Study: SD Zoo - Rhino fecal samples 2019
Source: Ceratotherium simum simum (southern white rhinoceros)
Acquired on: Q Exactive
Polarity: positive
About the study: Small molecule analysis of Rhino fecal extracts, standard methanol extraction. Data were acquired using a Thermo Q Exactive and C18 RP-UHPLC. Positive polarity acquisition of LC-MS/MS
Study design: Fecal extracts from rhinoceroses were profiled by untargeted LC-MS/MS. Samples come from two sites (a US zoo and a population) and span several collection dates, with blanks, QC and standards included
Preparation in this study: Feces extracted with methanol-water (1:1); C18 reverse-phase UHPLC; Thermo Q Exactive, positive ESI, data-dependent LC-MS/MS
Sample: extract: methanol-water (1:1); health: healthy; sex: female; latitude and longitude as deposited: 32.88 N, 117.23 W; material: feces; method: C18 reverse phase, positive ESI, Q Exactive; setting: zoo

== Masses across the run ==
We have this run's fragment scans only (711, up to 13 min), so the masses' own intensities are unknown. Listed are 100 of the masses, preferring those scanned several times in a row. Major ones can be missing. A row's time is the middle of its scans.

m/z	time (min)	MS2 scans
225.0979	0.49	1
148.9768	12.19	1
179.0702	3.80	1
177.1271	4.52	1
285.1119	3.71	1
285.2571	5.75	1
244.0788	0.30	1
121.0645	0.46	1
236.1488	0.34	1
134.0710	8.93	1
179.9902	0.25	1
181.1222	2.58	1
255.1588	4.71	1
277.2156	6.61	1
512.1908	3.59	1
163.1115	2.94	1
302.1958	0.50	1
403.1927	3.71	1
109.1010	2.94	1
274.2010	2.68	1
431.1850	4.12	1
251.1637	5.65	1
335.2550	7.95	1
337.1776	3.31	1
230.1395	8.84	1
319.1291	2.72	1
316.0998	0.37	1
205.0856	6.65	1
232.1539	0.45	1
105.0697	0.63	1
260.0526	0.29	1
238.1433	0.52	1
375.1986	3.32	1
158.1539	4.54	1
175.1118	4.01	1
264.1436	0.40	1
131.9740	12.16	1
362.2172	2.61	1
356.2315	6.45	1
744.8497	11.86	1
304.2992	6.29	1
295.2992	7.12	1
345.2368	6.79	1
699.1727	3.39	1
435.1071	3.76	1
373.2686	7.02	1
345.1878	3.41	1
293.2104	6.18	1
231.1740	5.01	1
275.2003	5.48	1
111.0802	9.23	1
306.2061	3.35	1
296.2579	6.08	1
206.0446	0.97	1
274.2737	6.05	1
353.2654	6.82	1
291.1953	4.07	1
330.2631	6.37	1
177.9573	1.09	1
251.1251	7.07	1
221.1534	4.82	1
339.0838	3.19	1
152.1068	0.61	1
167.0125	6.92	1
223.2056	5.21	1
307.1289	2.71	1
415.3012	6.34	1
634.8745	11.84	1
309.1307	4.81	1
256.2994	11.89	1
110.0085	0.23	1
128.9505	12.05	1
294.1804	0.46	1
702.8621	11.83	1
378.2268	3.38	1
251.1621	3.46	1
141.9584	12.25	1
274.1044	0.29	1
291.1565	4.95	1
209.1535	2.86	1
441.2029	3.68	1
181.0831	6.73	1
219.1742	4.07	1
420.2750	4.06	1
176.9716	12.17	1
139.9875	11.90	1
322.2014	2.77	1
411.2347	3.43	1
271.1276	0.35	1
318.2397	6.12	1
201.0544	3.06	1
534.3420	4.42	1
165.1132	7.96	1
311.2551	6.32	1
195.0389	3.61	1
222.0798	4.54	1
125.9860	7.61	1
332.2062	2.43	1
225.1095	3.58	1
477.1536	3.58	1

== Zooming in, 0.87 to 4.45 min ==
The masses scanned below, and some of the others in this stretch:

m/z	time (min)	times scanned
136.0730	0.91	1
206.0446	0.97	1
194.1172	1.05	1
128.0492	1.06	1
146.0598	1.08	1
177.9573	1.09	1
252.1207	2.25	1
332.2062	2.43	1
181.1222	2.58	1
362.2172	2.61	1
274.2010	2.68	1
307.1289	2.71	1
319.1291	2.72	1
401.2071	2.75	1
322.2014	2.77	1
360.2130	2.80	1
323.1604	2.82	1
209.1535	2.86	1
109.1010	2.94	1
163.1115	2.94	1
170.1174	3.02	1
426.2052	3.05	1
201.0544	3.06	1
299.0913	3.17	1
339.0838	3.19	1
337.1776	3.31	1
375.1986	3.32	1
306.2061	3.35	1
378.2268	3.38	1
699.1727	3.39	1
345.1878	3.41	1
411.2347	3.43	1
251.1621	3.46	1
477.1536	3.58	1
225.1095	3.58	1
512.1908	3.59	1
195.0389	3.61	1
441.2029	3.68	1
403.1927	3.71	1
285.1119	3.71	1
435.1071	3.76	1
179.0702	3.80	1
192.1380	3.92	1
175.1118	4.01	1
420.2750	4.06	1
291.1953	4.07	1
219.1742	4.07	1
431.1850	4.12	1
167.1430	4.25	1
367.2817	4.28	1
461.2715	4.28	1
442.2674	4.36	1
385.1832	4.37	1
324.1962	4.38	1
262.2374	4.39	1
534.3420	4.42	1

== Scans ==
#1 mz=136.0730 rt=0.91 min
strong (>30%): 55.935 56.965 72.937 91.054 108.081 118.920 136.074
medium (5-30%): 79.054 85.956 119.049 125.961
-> Likely inorganic or metal-containing ion. This scan alone may not settle the call. (p = 0.78)

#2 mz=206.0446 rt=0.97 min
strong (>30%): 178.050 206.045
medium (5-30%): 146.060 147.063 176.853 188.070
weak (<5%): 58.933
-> Tentatively xanthurenic acid, O=C(O)c1cc(O)c2cccc(O)c2n1 (C10H7NO4, [M+H]+). (p = 0.59). Likely class: Quinolines and derivatives.
Peak assignments: 206.045 C10H8NO4+ precursor | 178.050 C9H8NO3+
Ranked candidates for C10H7NO4 [M+H]+: xanthurenic acid, O=C(O)c1cc(O)c2cccc(O)c2n1: 0.59 | other: 0.41

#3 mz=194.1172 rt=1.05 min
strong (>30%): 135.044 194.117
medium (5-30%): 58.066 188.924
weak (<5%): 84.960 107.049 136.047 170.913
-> Tentatively (4-carboxyphenyl)methyl-trimethylazanium, C[N+](C)(C)Cc1ccc(C(=O)O)cc1 (C11H16NO2, [M]+). (p = 0.56).
Peak assignments: 194.117 C11H16NO2+ precursor | 135.044 C8H7O2+ | 107.049 C7H7O+ | 58.066 C3H8N+
Ranked candidates for C11H16NO2 [M]+: (4-carboxyphenyl)methyl-trimethylazanium, C[N+](C)(C)Cc1ccc(C(=O)O)cc1: 0.56 | (3-carboxyphenyl)methyl-trimethylazanium, C[N+](C)(C)Cc1cccc(C(=O)O)c1: 0.06 | other: 0.38

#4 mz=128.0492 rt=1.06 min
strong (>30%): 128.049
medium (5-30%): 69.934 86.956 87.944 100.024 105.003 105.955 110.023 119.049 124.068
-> The ion is C9H6N+. Another ion of the same compound would help confirm this.

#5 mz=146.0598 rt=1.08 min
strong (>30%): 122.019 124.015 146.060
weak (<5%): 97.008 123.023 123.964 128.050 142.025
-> The ion is C9H8NO+.

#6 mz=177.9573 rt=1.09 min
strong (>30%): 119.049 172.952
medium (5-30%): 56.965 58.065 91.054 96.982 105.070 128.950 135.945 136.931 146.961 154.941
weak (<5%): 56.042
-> Likely inorganic or metal-containing ion. (p = 0.80)

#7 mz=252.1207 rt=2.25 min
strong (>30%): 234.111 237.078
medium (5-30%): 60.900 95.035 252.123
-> Likely formula C11H19NO4 ([M+Na]+, ion C11H19NNaO4+). Another ion of the same compound would help confirm this. (p = 0.78).
Peak assignments: 252.123 C11H19NNaO4+ precursor | 234.111 C11H17NNaO3+

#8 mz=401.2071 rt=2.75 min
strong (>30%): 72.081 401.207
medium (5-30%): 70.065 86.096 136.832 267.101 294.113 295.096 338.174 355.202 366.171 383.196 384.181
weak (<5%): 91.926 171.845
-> Likely formula C22H28N2O5 ([M+H]+, ion C22H29N2O5+). (p = 0.94).
Peak assignments: 401.207 C22H29N2O5+ precursor | 384.181 C22H26NO5+ | 383.196 C22H27N2O4+ | 366.171 C22H24NO4+ | 355.202 C21H27N2O3+ | 338.174 C21H24NO3+ | 267.101 C17H15O3+ | 86.096 C5H12N+ | 72.081 C4H10N+ | 70.065 C4H8N+

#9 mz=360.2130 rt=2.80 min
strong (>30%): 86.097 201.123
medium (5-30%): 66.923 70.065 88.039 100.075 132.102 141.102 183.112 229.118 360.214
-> Likely formula C16H29N3O6 ([M+H]+, ion C16H30N3O6+). (p = 0.98). Likely class: Polypeptides.
Peak assignments: 360.214 C16H30N3O6+ precursor | 229.118 C10H17N2O4+ | 201.123 C9H17N2O3+ | 183.112 C9H15N2O2+ | 141.102 C7H13N2O+ | 132.102 C6H14NO2+ | 100.075 C5H10NO+ | 88.039 C3H6NO2+ | 86.097 C5H12N+ | 70.065 C4H8N+
Ranked candidates for C16H29N3O6 [M+H]+: Asp-Ile-Ile, CCC(C)C(NC(=O)C(NC(=O)C(N)CC(=O)O)C(C)CC)C(=O)O: 0.11 | Asp-Leu-Ile, CCC(C)C(NC(=O)C(CC(C)C)NC(=O)C(N)CC(=O)O)C(=O)O: 0.08 | Asp-Leu-Leu, CC(C)CC(NC(=O)C(CC(C)C)NC(=O)C(N)CC(=O)O)C(=O)O: 0.07 | Asp-Ile-Leu, CCC(C)C(NC(=O)C(N)CC(=O)O)C(=O)NC(CC(C)C)C(=O)O: 0.07 | other: 0.67

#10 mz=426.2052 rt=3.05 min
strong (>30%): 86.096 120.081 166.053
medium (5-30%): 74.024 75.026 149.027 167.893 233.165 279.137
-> Likely formula C20H31N3O5S ([M+H]+, ion C20H32N3O5S+). (p = 0.84).
Peak assignments: 233.165 C14H21N2O+ | 166.053 C5H12NO3S+ | 149.027 C5H9O3S+ | 120.081 C8H10N+ | 86.096 C5H12N+ | 75.026 C3H7S+ | 74.024 C2H4NO2+
Ranked candidates for C20H31N3O5S [M+H]+: CC(C)CC(N)C(=O)NC(Cc1ccccc1)C(=O)NC(CCS(C)=O)C(=O)O (in silico): 0.07 | CC(C)CC(NC(=O)C(N)Cc1ccccc1)C(=O)NC(CCS(C)=O)C(=O)O (in silico): 0.05 | CCC(C)C(N)C(=O)NC(Cc1ccccc1)C(=O)NC(CCS(C)=O)C(=O)O (in silico): 0.03 | other: 0.85

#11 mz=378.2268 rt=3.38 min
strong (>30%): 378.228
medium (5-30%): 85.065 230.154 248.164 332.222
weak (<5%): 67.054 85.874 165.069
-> The ion is C21H32NO5+. (p = 0.99).
Peak assignments: 378.228 C21H32NO5+ precursor | 332.222 C20H30NO3+ | 248.164 C15H22NO2+ | 230.154 C15H20NO+ | 165.069 C13H9+ | 85.065 C5H9O+ | 67.054 C5H7+

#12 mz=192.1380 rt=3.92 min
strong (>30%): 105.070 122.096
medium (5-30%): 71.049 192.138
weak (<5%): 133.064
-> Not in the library, but it fragments like Phenylethylamide 219.2 (CCCCCC(=O)NCCc1ccccc1) offset by -28.0313 = -C2H4. Formula C12H17NO, [M+H]+.
Peak assignments: 192.138 C12H18NO+ precursor | 122.096 C8H12N+ | 105.070 C8H9+ | 71.049 C4H7O+

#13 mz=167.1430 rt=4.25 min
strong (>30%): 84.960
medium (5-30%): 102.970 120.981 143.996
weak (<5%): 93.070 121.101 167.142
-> The ion is C11H19O+. Much of the strong signal is not assigned to this ion.

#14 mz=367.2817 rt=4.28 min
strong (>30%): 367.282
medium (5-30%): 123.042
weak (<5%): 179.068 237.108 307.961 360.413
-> Tentative composition C20H40NaO4+. (p = 0.68).
Peak assignments: 367.282 C20H40NaO4+ precursor | 123.042 C5H8NaO2+

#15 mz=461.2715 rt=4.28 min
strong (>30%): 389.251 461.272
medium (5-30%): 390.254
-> Likely formula C21H42O9 ([M+Na]+, ion C21H42NaO9+). This scan alone may not settle the call. (p = 0.73).
Peak assignments: 461.272 C21H42NaO9+ precursor | 389.251 C18H38NaO7+
Ranked candidates for C21H42O9 [M+Na]+: CC(O)COC(C)COC(C)COC(C)COC(C)COC(C)COCCC(=O)O: 0.17 | CC(O)COC(C)COC(C)COC(C)COC(C)COC(C)COC(C)C(=O)O (in silico): 0.08 | other: 0.75

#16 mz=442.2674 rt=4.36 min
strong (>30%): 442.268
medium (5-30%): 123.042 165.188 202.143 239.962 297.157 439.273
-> Likely formula C23H37N3O4 ([M+Na]+, ion C23H37N3NaO4+). Another ion of the same compound would help confirm this. (p = 0.88).
Peak assignments: 442.268 C23H37N3NaO4+ precursor | 297.157 C16H22N2NaO2+ | 202.143 C10H20NO3+ | 123.042 C5H8NaO2+

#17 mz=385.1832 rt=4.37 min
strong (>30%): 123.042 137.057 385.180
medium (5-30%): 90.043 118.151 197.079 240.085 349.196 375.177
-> Likely formula C17H30O8 ([M+Na]+, ion C17H30NaO8+). This scan alone may not settle the call. (p = 0.77).
Peak assignments: 385.180 C17H30NaO8+ precursor | 197.079 C8H14NaO4+ | 137.057 C6H10NaO2+ | 123.042 C5H8NaO2+

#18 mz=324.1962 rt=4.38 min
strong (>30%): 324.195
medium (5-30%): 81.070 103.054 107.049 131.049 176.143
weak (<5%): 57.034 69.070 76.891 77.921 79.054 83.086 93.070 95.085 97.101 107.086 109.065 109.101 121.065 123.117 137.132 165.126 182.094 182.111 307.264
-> Tentative composition C21H26NO2+. This scan alone may not settle the call. (p = 0.88).
Peak assignments: 324.195 C21H26NO2+ precursor | 176.143 C12H18N+ | 137.132 C10H17+ | 131.049 C9H7O+ | 123.117 C9H15+ | 121.065 C8H9O+ | 109.101 C8H13+ | 109.065 C7H9O+ | 107.086 C8H11+ | 107.049 C7H7O+ | 103.054 C8H7+ | 97.101 C7H13+ | 95.085 C7H11+ | 93.070 C7H9+ | 83.086 C6H11+ | 81.070 C6H9+ | 79.054 C6H7+ | 69.070 C5H9+ | 57.034 C3H5O+

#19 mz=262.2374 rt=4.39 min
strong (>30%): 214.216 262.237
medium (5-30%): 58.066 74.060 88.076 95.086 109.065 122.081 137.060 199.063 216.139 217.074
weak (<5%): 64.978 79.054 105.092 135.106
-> Tentative composition C14H32NO3+. (p = 0.70).
Peak assignments: 262.237 C14H32NO3+ precursor | 214.216 C13H28NO+ | 122.081 C4H12NO3+ | 109.065 C7H9O+ | 95.086 C7H11+ | 88.076 C4H10NO+ | 79.054 C6H7+ | 74.060 C3H8NO+ | 58.066 C3H8N+
Ranked candidates for C14H32NO3 [M]+: CCCCCCCCCC[N+](CO)(CO)CCO (in silico): 0.11 | CCCCCCCCCC[N+](O)(CCO)CCO (in silico): 0.06 | other: 0.83

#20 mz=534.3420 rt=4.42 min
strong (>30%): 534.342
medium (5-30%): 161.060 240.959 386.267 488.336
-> Tentative composition C30H48NO7+. This scan alone may not settle the call. (p = 0.84).
Peak assignments: 534.342 C30H48NO7+ precursor | 488.336 C29H46NO5+ | 161.060 C10H9O2+
Ranked candidates for C30H44O7 [M+NH4]+: Ganoderic acid A, CC(CC(=O)CC(C)C1CC(O)C2(C)C3=C(C(=O)CC12C)C1(C)CCC(=O)C(C)(C)C1CC3O)C(=O)O: 0.17 | other: 0.83

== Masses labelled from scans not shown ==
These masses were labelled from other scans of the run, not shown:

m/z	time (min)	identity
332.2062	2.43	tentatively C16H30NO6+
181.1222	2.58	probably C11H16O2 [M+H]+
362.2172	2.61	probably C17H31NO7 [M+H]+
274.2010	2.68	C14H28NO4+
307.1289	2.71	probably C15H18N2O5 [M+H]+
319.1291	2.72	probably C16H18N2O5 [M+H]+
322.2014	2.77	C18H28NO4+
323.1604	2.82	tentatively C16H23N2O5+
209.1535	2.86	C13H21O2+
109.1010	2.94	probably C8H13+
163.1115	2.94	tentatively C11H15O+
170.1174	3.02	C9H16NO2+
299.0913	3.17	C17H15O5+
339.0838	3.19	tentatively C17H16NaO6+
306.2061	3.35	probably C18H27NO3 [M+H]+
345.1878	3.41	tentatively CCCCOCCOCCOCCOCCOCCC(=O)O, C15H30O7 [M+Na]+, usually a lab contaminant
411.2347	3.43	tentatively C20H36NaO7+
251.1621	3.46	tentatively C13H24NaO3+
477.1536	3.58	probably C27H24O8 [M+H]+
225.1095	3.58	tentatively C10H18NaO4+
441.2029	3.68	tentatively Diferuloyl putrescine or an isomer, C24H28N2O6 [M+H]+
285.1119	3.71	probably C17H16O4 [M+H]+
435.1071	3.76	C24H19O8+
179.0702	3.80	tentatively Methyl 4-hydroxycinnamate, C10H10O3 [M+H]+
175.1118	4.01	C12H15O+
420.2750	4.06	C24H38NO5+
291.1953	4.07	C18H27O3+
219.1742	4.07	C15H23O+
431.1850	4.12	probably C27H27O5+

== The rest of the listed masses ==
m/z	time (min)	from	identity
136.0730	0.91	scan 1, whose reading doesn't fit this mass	unknown
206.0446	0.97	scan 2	tentatively xanthurenic acid, C10H7NO4 [M+H]+
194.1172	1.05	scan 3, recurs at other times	tentatively (4-carboxyphenyl)methyl-trimethylazanium, C11H16NO2 [M]+, usually a lab contaminant (perhaps background, or a peak's tail)
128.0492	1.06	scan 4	probably C9H6N+
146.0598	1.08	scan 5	probably C9H8NO+
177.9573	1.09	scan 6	probably an inorganic or metal-containing ion
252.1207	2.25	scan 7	probably C11H19NO4 [M+Na]+
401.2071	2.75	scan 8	probably C22H28N2O5 [M+H]+
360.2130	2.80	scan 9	probably C16H29N3O6 [M+H]+
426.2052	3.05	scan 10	probably C20H31N3O5S [M+H]+
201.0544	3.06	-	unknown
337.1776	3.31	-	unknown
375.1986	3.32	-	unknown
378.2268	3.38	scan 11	C21H32NO5+
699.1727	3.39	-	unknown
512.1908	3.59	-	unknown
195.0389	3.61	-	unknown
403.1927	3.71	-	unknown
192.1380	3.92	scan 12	probably C12H17NO [M+H]+
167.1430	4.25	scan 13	probably C11H19O+ (the spectrum may be mixed)
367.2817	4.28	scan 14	tentatively C20H40NaO4+
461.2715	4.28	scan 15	probably C21H42O9 [M+Na]+
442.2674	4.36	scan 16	probably C23H37N3O4 [M+Na]+
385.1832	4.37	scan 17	probably C17H30O8 [M+Na]+
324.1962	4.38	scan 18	tentatively C21H26NO2+
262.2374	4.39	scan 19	tentatively C14H32NO3+
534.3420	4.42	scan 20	tentatively C30H48NO7+